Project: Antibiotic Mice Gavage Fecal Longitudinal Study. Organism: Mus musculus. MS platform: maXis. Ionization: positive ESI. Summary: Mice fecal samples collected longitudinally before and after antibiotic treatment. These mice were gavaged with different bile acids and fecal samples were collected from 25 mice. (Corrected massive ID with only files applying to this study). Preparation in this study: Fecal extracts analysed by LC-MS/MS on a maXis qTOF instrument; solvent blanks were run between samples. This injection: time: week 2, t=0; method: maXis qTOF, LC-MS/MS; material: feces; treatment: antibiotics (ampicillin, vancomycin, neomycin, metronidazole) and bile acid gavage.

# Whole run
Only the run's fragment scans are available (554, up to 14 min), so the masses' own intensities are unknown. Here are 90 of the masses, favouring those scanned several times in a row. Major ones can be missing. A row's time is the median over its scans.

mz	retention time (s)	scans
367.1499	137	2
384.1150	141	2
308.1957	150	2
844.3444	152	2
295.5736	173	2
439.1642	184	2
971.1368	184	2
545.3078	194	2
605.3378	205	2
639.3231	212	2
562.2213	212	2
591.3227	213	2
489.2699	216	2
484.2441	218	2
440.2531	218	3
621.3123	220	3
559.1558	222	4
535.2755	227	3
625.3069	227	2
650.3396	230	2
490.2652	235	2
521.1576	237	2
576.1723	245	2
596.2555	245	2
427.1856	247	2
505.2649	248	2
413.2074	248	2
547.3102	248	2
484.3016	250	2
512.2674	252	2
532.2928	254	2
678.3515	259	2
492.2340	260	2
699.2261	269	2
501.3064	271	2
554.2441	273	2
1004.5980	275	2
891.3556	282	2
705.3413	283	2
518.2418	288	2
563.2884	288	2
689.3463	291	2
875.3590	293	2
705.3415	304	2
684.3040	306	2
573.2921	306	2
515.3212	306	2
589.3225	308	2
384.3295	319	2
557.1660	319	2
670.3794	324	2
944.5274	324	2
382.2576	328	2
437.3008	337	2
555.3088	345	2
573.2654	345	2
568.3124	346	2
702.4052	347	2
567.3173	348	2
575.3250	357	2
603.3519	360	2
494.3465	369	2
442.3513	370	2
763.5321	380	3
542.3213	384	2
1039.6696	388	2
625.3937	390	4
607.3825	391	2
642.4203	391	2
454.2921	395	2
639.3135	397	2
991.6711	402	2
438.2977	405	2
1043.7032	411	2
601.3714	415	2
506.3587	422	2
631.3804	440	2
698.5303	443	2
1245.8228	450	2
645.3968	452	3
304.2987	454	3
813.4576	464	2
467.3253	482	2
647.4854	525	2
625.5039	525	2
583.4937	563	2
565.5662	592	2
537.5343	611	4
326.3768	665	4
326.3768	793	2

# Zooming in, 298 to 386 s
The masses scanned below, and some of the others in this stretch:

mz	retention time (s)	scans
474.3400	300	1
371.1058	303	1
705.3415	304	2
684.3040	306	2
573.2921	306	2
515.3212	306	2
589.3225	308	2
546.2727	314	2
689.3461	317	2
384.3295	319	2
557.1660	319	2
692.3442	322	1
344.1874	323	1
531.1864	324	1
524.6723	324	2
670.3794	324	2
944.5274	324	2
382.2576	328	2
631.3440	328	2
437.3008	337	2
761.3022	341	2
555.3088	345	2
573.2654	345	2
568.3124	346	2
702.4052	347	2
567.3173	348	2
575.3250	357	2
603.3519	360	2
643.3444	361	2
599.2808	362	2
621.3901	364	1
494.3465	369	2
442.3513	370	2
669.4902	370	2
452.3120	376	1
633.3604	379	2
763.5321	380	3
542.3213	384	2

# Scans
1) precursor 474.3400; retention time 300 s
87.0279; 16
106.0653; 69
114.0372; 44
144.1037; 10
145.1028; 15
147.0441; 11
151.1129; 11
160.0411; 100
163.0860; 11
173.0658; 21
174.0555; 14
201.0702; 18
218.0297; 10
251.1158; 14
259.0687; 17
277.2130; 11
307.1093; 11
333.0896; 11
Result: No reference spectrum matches. Formula: undetermined. Low-mass fragments fit 106.0653 C7H8N+.

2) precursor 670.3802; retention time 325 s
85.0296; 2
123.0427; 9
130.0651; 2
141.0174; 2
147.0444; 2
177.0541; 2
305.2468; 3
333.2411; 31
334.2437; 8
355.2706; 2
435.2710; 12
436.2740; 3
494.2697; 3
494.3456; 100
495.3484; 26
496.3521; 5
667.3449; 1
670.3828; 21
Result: Ion C34H56NO12+, likely [M+H]+ of C34H55NO12; structure open. (p = 0.90).
Chance of each structure for C34H55NO12 [M+H]+: C[N+](C)(C)CC(CC(=O)[O-])OC(=O)CCCCCCCCCCCCCCc1cc(O)cc(OC2OC(C(=O)O)C(O)C(O)C2O)c1 (in silico), p=0.22; something else, p=0.78

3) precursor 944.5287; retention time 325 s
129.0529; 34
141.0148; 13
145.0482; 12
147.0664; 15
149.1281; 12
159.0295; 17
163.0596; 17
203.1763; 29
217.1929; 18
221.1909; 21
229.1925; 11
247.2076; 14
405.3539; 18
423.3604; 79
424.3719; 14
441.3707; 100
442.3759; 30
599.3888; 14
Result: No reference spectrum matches. Formula: undetermined. Low-mass fragments fit 149.1281 C6H17N2O2+, 147.0664 C7H7N4+.

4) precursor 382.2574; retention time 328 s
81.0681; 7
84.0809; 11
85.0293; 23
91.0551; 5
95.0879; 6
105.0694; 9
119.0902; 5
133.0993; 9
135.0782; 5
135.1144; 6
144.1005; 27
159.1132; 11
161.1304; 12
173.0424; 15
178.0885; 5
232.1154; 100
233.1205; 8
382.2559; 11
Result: Ion formula C21H36NO5+; adduct and structure open. This scan alone may not settle the call. Much of the strong signal is not assigned to this ion.

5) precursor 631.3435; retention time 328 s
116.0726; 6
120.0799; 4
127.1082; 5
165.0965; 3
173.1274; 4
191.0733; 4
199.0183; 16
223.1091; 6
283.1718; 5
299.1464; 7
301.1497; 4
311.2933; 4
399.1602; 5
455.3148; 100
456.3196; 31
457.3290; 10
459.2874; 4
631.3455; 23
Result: Ion formula probably C33H52NaO10+. (p = 0.90)

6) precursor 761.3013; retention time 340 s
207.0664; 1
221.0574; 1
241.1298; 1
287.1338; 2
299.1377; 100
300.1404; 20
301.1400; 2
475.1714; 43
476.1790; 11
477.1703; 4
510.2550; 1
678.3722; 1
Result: [M+H]+ of C39H44N4O12; a weak lead is Bilirubin glucuronide, C=CC1=C(C)C(=Cc2[nH]c(Cc3[nH]c(C=C4NC(=O)C(C)=C4C=C)c(C)c3CCC(=O)O)c(CCC(=O)OC3OC(C(=O)O)C(O)C(O)C3O)c2C)NC1=O or something close to it. (p = 0.53). Likely class: Tetrapyrroles and derivatives.
Chance of each structure for C39H44N4O12 [M+H]+: Bilirubin glucuronide, C=CC1=C(C)C(=Cc2[nH]c(Cc3[nH]c(C=C4NC(=O)C(C)=C4C=C)c(C)c3CCC(=O)O)c(CCC(=O)OC3OC(C(=O)O)C(O)C(O)C3O)c2C)NC1=O, p=0.23; mono(glucosyluronic acid)bilirubin, C=CC1=C(C)C(=Cc2[nH]c(Cc3[nH]c(C=C4NC(=O)C(C)=C4C=C)c(C)c3CCC(=O)OC3OC(C(=O)O)C(O)C(O)C3O)c(CCC(=O)O)c2C)NC1=O, p=0.21; C=CC1=C(C)C(=Cc2[nH]c(Cc3[nH]c(C=C4NC(=O)C(C)=C4C=C)c(C)c3CCC(=O)O)c(CCC(=O)OC3C(O)C(O)OC(C(=O)O)C3O)c2C)NC1=O, p=0.03; C=CC1=C(C)C(=Cc2[nH]c(Cc3[nH]c(C=C4NC(=O)C(C)=C4C=C)c(C)c3CCC(=O)O)c(CCC(=O)OC3C(O)OC(C(=O)O)C(O)C3O)c2C)NC1=O, p=0.03; something else, p=0.50

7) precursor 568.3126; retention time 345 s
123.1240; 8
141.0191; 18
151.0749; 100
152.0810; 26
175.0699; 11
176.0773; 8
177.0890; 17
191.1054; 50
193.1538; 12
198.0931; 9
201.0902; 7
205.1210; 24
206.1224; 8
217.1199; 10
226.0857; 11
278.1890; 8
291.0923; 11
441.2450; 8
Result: Ion formula probably C29H46NO10+. This scan alone may not settle the call. (p = 0.72)

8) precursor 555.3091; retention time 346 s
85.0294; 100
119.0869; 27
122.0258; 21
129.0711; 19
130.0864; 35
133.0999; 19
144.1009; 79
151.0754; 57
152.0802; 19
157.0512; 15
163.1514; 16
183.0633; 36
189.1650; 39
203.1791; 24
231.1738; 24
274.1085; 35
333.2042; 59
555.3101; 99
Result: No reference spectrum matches. Formula: undetermined. Low-mass fragments fit 151.0754 C9H11O2+, 130.0864 C6H12NO2+.

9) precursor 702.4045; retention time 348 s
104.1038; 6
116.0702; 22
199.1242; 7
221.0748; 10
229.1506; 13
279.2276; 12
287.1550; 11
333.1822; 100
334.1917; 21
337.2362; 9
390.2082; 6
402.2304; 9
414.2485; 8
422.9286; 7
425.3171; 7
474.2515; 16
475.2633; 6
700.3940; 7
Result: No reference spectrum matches. Formula: undetermined. Low-mass fragments fit 116.0702 C5H10NO2+.

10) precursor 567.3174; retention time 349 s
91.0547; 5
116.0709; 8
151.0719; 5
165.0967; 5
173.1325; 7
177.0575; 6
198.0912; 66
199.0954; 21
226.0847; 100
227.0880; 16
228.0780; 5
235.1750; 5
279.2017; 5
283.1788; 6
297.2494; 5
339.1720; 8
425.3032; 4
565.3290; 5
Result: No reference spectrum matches. Formula: undetermined. Low-mass fragments fit 173.1325 C13H17+, 116.0709 C5H10NO2+.

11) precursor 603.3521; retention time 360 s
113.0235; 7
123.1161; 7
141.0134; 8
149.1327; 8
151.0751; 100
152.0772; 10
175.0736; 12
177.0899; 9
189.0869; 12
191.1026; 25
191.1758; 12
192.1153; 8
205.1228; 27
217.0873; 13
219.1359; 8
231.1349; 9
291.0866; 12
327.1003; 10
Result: Ion formula probably C34H51O9+. This scan alone may not settle the call. (p = 0.78)

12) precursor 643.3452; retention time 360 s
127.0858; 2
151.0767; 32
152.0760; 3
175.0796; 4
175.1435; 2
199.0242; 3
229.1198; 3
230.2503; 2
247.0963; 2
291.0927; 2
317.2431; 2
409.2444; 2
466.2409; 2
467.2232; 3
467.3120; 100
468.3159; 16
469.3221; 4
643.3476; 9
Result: Ion formula probably C34H52NaO10+. This scan alone may not settle the call. (p = 0.72)

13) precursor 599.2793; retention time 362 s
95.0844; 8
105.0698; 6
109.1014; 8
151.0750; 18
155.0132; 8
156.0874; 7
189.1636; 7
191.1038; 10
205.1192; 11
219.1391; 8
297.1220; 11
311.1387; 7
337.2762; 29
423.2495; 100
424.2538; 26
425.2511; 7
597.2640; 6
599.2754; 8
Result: Ion formula probably C31H44NaO10+. This scan alone may not settle the call. (p = 0.79)

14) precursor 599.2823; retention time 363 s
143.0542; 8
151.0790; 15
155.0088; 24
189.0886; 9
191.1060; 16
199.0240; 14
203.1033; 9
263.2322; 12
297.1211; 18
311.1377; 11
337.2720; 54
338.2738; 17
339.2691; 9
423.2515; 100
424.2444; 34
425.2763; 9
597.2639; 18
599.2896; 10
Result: Ion formula probably C31H44NaO10+. This scan alone may not settle the call. (p = 0.85)

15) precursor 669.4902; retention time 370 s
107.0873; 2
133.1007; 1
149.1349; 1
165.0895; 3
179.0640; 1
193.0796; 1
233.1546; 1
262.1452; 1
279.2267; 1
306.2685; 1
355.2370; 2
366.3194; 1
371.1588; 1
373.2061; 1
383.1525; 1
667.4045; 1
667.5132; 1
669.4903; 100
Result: Ion formula probably C36H70NaO9+. This ion alone may not settle the call.

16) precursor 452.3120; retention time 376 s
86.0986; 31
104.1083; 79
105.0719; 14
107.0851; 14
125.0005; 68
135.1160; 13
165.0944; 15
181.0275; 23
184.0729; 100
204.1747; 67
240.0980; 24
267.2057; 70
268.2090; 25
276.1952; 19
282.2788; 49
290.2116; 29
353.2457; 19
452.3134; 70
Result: Probably LPC O-14:1, C22H46NO6P, as [M+H]+. (p = 0.74)

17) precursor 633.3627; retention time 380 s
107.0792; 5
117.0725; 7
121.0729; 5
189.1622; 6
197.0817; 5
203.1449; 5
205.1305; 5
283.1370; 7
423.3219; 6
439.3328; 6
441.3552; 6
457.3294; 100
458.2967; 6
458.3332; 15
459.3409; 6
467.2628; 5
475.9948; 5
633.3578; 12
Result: Ion formula probably C33H54NaO10+. This scan alone may not settle the call. (p = 0.88)

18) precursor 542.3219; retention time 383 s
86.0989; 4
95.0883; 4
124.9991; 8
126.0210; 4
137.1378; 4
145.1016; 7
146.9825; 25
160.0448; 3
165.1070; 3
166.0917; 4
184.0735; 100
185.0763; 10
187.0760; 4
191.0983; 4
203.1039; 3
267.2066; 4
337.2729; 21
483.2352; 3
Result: Ion formula probably C26H50NNaO7P+. (p = 0.87) Likely class: Glycerophospholipids.

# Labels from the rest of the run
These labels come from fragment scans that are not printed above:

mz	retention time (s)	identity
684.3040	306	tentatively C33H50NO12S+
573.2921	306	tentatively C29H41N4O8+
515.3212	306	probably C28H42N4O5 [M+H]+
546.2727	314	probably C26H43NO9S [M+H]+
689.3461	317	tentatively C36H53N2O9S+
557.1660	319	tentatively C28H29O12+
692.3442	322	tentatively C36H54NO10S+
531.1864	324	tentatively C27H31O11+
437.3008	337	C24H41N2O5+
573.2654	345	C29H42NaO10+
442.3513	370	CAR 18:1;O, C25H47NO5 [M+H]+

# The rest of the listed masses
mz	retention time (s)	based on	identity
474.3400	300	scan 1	unlabelled
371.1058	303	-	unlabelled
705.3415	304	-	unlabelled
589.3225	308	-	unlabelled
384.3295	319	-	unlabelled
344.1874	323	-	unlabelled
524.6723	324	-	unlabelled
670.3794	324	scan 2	probably C34H55NO12 [M+H]+
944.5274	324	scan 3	unlabelled
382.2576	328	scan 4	probably C21H36NO5+ (the spectrum may be mixed)
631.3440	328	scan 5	tentatively C33H52NaO10+
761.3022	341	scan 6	tentatively Bilirubin glucuronide or an isomer, C39H44N4O12 [M+H]+
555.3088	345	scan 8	unlabelled
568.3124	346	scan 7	tentatively C29H46NO10+
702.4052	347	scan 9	unlabelled
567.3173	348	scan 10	unlabelled
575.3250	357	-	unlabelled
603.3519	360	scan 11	tentatively C34H51O9+
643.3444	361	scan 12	tentatively C34H52NaO10+
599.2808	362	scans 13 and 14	tentatively C31H44NaO10+
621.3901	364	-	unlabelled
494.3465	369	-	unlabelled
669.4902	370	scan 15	tentatively C36H70NaO9+
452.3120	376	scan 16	likely LPC O-14:1, C22H46NO6P [M+H]+
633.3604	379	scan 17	tentatively C33H54NaO10+
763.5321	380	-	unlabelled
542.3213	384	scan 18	tentatively C26H50NNaO7P+